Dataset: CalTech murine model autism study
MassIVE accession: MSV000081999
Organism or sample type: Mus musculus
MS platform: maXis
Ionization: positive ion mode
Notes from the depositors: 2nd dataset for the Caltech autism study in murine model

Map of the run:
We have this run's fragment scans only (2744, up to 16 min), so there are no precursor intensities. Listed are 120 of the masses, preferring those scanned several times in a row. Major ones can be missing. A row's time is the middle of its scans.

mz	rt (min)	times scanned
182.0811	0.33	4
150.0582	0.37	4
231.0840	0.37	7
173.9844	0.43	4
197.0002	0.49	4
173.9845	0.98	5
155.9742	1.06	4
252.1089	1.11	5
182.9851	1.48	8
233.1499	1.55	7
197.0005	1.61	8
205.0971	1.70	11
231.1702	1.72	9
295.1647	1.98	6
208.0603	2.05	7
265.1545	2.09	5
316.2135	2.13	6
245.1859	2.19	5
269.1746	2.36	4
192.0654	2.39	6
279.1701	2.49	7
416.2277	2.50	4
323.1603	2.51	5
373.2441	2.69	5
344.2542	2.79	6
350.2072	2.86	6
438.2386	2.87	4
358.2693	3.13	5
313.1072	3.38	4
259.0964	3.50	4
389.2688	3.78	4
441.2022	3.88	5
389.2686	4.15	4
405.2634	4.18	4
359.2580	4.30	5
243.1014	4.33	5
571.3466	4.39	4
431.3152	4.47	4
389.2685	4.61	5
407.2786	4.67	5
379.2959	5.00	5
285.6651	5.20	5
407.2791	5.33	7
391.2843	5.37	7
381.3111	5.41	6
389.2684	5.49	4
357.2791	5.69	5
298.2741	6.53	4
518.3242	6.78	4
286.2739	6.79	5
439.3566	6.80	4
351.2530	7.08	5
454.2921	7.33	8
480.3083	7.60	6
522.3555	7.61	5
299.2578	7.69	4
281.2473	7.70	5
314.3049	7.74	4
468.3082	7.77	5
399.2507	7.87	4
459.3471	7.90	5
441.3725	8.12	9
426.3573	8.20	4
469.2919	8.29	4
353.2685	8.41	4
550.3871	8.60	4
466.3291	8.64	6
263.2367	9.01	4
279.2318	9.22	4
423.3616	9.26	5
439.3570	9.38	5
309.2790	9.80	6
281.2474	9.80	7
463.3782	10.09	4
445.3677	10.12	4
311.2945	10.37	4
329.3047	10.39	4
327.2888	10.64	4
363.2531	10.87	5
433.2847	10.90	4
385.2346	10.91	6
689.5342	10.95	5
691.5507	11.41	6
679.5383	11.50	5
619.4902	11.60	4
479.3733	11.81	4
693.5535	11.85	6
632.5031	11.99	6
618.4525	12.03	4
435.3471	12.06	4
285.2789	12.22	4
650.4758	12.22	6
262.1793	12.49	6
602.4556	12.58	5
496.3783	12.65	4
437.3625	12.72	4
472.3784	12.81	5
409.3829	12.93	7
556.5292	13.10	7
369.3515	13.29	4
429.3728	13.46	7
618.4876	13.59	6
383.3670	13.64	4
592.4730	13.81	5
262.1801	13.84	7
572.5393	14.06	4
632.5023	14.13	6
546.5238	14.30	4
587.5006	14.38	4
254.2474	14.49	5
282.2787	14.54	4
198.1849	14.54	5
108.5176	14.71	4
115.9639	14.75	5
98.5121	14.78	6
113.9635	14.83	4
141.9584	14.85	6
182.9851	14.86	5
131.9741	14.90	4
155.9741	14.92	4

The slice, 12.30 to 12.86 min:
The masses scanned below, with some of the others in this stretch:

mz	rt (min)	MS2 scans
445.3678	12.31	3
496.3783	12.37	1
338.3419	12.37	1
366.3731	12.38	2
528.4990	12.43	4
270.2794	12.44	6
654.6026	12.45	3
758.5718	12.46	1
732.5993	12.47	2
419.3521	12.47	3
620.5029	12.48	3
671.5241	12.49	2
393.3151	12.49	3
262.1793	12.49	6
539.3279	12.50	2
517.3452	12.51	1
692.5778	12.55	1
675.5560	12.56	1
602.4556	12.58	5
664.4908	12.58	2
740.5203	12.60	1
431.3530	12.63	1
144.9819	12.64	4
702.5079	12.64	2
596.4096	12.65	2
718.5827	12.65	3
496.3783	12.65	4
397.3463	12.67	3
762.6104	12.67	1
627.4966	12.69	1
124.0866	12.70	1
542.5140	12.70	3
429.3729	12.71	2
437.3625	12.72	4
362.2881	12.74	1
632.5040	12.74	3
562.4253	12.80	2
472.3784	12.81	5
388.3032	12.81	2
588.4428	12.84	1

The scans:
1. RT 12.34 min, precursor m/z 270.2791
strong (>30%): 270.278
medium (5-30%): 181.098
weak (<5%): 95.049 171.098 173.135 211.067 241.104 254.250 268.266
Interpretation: Ion formula probably C17H36NO+. This scan alone may not settle the call.

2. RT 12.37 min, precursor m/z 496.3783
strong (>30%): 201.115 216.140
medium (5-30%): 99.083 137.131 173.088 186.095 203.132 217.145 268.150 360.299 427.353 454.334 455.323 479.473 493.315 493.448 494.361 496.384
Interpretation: Ion formula probably C32H50NO3+. This scan alone may not settle the call.

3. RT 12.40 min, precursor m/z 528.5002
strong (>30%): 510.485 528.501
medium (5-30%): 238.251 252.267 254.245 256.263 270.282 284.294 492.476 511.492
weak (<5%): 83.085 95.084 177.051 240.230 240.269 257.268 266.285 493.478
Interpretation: Composition C32H66NO4+; not identified further. This scan alone may not settle the call.

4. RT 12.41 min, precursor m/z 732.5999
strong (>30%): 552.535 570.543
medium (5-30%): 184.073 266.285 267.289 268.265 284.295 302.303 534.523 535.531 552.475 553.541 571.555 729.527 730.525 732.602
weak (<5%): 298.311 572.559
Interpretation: C41H82NO9+; most likely C41H81NO9 as [M+H]+. No structure assigned. Estimated probability 0.97. Likely class: Sphingolipids.
Peaks: 266.285 C18H36N+; 284.295 C18H38NO+; 298.311 C19H40NO+; 534.523 C35H68NO2+; 552.535 C35H70NO3+; 570.543 C35H72NO4+; 732.602 C41H82NO9+ (precursor)

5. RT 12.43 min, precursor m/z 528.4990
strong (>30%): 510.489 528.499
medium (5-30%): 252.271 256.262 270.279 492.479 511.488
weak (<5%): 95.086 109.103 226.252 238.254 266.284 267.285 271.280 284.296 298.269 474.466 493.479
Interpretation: C32H66NO4+; most likely C32H65NO4 as [M+H]+. No structure assigned. Estimated probability 0.97. Likely class: Sphingolipids.
Peaks: 95.086 C7H11+; 226.252 C15H32N+; 256.262 C16H34NO+; 266.284 C18H36N+; 270.279 C17H36NO+; 474.466 C32H60NO+ loss of 3 H2O; 510.489 C32H64NO3+ loss of H2O; 528.499 C32H66NO4+ (precursor)

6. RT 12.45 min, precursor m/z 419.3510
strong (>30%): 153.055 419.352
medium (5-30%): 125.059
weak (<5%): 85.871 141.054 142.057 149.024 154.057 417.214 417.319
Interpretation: C27H47O3+; most likely C27H46O3 as [M+H]+. No structure assigned. Estimated probability 0.91.
Chance of each structure for C27H46O3 [M+H]+: CCCCCCCCCCCCCCCCCCCCC1=CC(=O)C=C(OC)C1=O (in silico): 0.08; COc1c(O)cc(O)cc1CCC(C)CCCC(C)CCCC(C)CCC=C(C)C: 0.04; not listed: 0.88
Peaks: 125.059 C7H9O2+; 141.054 C7H9O3+; 153.055 C8H9O3+; 419.352 C27H47O3+ (precursor)

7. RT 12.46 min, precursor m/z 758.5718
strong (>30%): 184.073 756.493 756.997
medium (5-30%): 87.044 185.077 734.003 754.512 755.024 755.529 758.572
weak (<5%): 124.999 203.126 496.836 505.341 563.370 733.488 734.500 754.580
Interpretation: Lipid: PC 34:2 (C42H80NO8P, [M+H]+).
Peaks: 87.044 C4H7O2+; 184.073 C5H15NO4P+; 758.572 C42H81NO8P+ (precursor)

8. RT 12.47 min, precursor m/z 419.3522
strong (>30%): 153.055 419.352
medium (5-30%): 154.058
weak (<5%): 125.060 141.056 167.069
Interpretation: C27H47O3+; most likely C27H46O3 as [M+H]+. No structure assigned. Estimated probability 0.91.
Chance of each structure for C27H46O3 [M+H]+: CCCCCCCCCCCCCCCCCCCCC1=CC(=O)C=C(OC)C1=O (in silico): 0.08; COc1c(O)cc(O)cc1CCC(C)CCCC(C)CCCC(C)CCC=C(C)C: 0.04; not listed: 0.88
Peaks: 125.060 C7H9O2+; 153.055 C8H9O3+; 419.352 C27H47O3+ (precursor)

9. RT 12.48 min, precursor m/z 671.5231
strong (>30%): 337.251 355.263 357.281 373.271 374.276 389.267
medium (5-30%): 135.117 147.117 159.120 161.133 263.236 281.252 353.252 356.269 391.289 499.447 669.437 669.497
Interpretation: Composition C42H71O6+; not identified further. This scan alone may not settle the call.

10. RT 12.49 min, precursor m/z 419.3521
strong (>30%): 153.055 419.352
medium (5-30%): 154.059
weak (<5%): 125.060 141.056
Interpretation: C27H47O3+; most likely C27H46O3 as [M+H]+. No structure assigned. Estimated probability 0.91.
Chance of each structure for C27H46O3 [M+H]+: CCCCCCCCCCCCCCCCCCCCC1=CC(=O)C=C(OC)C1=O (in silico): 0.08; COc1c(O)cc(O)cc1CCC(C)CCCC(C)CCCC(C)CCC=C(C)C: 0.04; not listed: 0.88
Peaks: 125.060 C7H9O2+; 153.055 C8H9O3+; 419.352 C27H47O3+ (precursor)

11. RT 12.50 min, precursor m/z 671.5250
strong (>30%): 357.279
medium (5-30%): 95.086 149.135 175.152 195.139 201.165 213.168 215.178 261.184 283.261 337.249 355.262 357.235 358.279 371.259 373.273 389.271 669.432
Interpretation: Composition C42H71O6+; not identified further. Estimated probability 0.93.
Peaks: 95.086 C7H11+; 201.165 C15H21+; 261.184 C17H25O2+; 355.262 C24H35O2+; 357.279 C24H37O2+; 371.259 C24H35O3+; 373.273 C24H37O3+

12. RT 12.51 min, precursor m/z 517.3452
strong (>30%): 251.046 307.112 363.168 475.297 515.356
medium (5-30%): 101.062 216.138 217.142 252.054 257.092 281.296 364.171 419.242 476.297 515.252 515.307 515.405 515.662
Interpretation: Mass differences fit C3H6 to 475.297. No formula scored well. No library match.

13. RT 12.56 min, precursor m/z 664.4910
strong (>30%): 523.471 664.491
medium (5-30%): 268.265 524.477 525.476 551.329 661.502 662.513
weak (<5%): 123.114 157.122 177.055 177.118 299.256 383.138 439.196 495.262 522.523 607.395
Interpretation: Level 3: PE 30:0 | C35H70NO8P | [M+H]+.
Peaks: 523.471 C33H63O4+; 664.491 C35H71NO8P+ (precursor)

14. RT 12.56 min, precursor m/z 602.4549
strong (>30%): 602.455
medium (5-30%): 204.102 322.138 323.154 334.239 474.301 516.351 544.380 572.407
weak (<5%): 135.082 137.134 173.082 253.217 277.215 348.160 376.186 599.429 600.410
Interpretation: Small ions: 173.082 C9H9N4+. No formula scored well. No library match.

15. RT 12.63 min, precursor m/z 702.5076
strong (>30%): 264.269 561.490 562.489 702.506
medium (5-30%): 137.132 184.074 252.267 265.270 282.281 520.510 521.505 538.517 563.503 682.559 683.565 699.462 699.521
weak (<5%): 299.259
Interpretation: Composition C38H73NO8P+; not identified further. This scan alone may not settle the call.

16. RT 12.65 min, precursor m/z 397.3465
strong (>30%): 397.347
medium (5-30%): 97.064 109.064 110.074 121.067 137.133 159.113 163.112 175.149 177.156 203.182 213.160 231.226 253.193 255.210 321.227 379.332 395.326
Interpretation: Composition C28H45O+; not identified further.

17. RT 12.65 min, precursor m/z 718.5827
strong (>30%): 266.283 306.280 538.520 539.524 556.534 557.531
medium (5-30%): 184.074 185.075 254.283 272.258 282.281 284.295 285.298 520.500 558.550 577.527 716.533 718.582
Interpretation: Tentatively the lipid HexCer 34:0;O3 (C40H79NO9, [M+H]+).

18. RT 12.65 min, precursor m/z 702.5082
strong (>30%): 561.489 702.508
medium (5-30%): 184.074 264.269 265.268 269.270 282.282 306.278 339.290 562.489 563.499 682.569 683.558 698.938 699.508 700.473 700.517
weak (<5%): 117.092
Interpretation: Composition C38H73NO8P+; not identified further. Estimated probability 0.90. Likely class: Glycerophospholipids.
Peaks: 264.269 C18H34N+; 306.278 C20H36NO+; 561.489 C36H65O4+; 702.508 C38H73NO8P+ (precursor)

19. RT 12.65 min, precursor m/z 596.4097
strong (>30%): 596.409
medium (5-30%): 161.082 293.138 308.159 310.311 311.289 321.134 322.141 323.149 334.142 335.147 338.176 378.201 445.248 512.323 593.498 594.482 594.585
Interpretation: Small ions: 161.082 C8H9N4+. No formula scored well. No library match.

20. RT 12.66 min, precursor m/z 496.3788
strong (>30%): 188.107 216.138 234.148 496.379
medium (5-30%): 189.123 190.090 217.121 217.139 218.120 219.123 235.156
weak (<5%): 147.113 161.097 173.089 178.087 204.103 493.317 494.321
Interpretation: Ion formula probably C32H50NO3+. This scan alone may not settle the call. Estimated probability 0.70.
Peaks: 161.097 C11H13O+; 188.107 C12H14NO+; 216.138 C14H18NO+; 217.121 C14H17O2+; 234.148 C14H20NO2+; 235.156 C14H21NO2+•; 496.379 C32H50NO3+ (precursor)

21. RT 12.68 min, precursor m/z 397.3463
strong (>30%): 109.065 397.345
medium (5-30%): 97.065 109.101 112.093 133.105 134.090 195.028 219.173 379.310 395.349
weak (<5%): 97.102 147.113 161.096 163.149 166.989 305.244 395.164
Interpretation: Ion formula probably C28H45O+.

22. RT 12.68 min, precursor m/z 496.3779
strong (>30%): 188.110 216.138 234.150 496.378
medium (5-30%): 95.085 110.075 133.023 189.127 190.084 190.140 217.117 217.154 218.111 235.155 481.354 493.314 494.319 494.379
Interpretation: Ion formula probably C32H50NO3+.

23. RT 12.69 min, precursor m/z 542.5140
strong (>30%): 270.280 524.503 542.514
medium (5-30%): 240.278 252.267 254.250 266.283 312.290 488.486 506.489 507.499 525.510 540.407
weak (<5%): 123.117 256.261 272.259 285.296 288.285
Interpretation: C33H68NO4+; most likely C33H67NO4 as [M+H]+. No structure assigned. Estimated probability 0.94. Likely class: Sphingolipids.
Peaks: 123.117 C9H15+; 270.280 C17H36NO+; 272.259 C16H34NO2+; 312.290 C19H38NO2+; 524.503 C33H66NO3+ loss of H2O; 542.514 C33H68NO4+ (precursor)

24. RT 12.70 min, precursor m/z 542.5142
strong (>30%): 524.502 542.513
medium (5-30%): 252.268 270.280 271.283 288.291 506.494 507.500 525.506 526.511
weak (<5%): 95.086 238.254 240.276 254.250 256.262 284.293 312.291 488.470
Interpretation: C33H68NO4+; most likely C33H67NO4 as [M+H]+. No structure assigned. Estimated probability 0.96. Likely class: Sphingolipids.
Peaks: 95.086 C7H11+; 252.268 C17H34N+; 256.262 C16H34NO+; 506.494 C33H64NO2+ loss of 2 H2O; 524.502 C33H66NO3+ loss of H2O; 542.513 C33H68NO4+ (precursor)

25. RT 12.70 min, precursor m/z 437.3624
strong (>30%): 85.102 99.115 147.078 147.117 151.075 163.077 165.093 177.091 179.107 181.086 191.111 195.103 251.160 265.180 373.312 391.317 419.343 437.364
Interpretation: Composition C27H49O4+; not identified further. This scan alone may not settle the call.

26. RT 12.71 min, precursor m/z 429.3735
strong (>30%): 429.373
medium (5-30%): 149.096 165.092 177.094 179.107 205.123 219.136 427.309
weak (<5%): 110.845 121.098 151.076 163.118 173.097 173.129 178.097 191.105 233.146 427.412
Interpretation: Composition C29H49O2+; not identified further. This scan alone may not settle the call.

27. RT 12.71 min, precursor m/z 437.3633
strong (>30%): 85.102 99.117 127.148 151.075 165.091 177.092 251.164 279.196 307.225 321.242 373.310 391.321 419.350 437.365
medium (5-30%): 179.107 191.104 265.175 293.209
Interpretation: Mass differences fit C2H6O to 391.321. Small ions: 165.091 C10H13O2+, 151.075 C9H11O2+, 127.148 C9H19+, 99.117 C7H15+, 85.102 C6H13+. No formula scored well. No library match.

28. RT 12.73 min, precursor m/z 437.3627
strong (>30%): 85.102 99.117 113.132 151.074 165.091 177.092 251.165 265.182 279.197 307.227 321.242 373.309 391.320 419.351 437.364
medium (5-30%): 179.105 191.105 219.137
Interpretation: Ion formula probably C27H49O4+. Estimated probability 0.63.
Peaks: 85.102 C6H13+; 99.117 C7H15+; 113.132 C8H17+; 165.091 C10H13O2+; 307.227 C19H31O3+; 321.242 C20H33O3+; 373.309 C25H41O2+; 391.320 C25H43O3+ loss of C2H6O; 419.351 C27H47O3+ loss of H2O; 437.364 C27H49O4+ (precursor)

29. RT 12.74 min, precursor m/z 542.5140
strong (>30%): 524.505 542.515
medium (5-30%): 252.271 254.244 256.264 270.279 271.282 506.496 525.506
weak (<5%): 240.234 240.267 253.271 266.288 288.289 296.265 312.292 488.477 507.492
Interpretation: C33H68NO4+; most likely C33H67NO4 as [M+H]+. No structure assigned. This scan alone may not settle the call. Estimated probability 0.85.
Peaks: 256.264 C16H34NO+; 270.279 C17H36NO+; 288.289 C17H38NO2+; 524.505 C33H66NO3+ loss of H2O; 542.515 C33H68NO4+ (precursor)

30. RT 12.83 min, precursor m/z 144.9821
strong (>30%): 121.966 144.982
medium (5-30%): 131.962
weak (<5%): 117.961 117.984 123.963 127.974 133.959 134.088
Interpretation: Likely inorganic or metal-containing ion. Estimated probability 0.80.

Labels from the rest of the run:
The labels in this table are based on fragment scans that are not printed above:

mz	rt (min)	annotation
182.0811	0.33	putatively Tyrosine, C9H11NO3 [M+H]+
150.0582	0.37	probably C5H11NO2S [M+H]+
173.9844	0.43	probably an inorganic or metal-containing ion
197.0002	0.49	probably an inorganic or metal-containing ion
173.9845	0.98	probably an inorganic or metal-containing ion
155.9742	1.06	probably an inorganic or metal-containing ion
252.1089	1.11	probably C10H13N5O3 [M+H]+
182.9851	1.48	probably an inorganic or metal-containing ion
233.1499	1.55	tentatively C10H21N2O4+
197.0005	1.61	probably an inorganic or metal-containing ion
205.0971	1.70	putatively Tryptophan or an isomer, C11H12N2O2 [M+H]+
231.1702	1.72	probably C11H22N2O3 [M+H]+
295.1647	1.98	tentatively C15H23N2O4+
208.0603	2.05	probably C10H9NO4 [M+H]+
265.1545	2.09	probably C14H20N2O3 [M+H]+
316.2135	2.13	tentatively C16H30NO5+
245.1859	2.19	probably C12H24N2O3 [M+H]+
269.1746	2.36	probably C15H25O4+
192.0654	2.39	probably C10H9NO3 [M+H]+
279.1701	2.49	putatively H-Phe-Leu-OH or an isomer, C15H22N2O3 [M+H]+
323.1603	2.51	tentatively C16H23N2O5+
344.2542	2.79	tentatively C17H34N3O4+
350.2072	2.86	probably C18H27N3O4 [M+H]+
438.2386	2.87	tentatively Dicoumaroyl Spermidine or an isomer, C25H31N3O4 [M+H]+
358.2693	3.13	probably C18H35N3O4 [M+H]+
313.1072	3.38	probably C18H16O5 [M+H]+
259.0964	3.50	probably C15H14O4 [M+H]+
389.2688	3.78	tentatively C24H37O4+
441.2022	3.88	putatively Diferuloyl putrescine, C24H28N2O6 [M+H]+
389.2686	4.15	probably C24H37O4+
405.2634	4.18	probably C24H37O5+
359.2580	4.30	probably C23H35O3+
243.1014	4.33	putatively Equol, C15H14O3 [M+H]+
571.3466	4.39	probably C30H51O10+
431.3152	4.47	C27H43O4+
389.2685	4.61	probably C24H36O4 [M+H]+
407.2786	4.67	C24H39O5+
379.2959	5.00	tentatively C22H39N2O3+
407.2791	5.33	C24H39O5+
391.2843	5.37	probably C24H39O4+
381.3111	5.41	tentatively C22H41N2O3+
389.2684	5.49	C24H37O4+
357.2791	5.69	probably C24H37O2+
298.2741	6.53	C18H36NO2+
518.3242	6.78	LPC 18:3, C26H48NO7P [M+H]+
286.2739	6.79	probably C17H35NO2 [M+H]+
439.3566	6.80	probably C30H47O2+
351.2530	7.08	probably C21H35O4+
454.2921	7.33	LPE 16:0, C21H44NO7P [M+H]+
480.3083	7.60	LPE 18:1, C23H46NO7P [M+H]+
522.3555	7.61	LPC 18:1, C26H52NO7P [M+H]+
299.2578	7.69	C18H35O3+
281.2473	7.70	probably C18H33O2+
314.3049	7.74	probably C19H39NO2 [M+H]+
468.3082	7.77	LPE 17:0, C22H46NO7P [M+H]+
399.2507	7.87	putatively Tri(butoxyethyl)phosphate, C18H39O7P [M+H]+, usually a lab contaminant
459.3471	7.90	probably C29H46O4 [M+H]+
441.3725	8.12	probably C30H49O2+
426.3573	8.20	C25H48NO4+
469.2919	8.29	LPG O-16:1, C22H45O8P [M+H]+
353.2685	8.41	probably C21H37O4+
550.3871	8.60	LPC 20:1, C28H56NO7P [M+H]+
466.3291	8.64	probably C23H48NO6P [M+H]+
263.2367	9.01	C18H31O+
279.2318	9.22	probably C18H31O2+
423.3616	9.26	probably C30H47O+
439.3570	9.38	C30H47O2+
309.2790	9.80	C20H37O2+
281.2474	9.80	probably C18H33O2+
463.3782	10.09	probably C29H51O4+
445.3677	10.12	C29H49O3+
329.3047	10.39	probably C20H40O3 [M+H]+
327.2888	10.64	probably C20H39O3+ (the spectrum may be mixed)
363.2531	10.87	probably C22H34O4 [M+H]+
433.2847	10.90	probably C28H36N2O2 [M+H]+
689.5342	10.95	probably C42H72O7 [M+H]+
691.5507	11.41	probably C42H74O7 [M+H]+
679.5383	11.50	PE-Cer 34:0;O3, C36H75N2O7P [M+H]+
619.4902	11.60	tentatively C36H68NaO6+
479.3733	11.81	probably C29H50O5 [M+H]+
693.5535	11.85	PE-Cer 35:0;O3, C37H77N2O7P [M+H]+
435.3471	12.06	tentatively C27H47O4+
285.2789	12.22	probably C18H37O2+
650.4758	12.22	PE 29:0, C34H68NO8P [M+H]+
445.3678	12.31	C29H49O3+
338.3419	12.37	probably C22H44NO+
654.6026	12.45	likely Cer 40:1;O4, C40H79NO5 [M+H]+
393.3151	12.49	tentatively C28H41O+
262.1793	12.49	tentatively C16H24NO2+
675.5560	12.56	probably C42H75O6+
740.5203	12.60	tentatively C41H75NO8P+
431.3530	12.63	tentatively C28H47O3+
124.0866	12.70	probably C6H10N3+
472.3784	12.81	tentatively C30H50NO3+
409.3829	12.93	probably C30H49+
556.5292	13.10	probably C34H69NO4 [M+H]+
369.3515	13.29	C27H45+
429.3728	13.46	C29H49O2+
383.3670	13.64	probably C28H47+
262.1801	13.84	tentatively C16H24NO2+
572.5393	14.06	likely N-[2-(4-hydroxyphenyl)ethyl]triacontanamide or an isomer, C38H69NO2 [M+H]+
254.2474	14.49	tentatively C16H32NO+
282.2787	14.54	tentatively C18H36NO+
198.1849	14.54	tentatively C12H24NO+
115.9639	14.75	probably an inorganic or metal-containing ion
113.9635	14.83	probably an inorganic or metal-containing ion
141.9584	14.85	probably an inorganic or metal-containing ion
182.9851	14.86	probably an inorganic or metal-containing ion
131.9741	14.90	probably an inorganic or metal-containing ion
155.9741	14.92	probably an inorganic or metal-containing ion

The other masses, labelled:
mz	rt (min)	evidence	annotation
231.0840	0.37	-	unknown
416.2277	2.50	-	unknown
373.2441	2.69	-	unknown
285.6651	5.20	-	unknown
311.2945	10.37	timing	probably [M+H-H2O]+ of the molecule that gives 329.3047 (C20H40O3)
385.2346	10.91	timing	probably [M+Na]+ of the molecule that gives 363.2531 (C22H34O4)
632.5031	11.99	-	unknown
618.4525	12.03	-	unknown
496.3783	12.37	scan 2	tentatively C32H50NO3+
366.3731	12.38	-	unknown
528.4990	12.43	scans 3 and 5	probably C32H65NO4 [M+H]+
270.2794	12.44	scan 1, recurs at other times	tentatively C17H36NO+ (perhaps background, or a peak's tail)
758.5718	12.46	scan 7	PC 34:2, C42H80NO8P [M+H]+
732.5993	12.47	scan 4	probably C41H81NO9 [M+H]+
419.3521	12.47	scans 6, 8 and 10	probably C27H46O3 [M+H]+
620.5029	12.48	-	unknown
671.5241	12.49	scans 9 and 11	probably C42H71O6+
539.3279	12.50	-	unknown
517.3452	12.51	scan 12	unknown
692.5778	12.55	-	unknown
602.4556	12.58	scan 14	unknown
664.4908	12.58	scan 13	PE 30:0, C35H70NO8P [M+H]+
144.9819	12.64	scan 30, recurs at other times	probably an inorganic or metal-containing ion (perhaps background, or a peak's tail)
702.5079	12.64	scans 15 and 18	probably C38H73NO8P+
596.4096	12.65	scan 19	unknown
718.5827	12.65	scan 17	tentatively HexCer 34:0;O3, C40H79NO9 [M+H]+
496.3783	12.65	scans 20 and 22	tentatively C32H50NO3+
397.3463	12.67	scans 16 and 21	probably C28H45O+
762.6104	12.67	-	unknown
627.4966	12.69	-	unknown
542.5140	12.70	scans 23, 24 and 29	probably C33H67NO4 [M+H]+
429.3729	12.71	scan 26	probably C29H49O2+
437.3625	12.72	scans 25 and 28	probably C27H49O4+
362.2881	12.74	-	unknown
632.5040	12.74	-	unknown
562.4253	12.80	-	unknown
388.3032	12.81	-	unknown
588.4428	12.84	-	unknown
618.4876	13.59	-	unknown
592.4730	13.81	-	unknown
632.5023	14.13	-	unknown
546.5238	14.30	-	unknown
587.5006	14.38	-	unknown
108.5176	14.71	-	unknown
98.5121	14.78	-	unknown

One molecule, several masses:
- At 10.39 min, 2 masses probably come from one molecule, C20H40O3: 329.3047 [M+H]+ and 311.2945 [M+H-H2O]+.
- At 10.87 min, 2 masses probably come from one molecule, C22H34O4: 363.2531 [M+H]+ and 385.2346 [M+Na]+.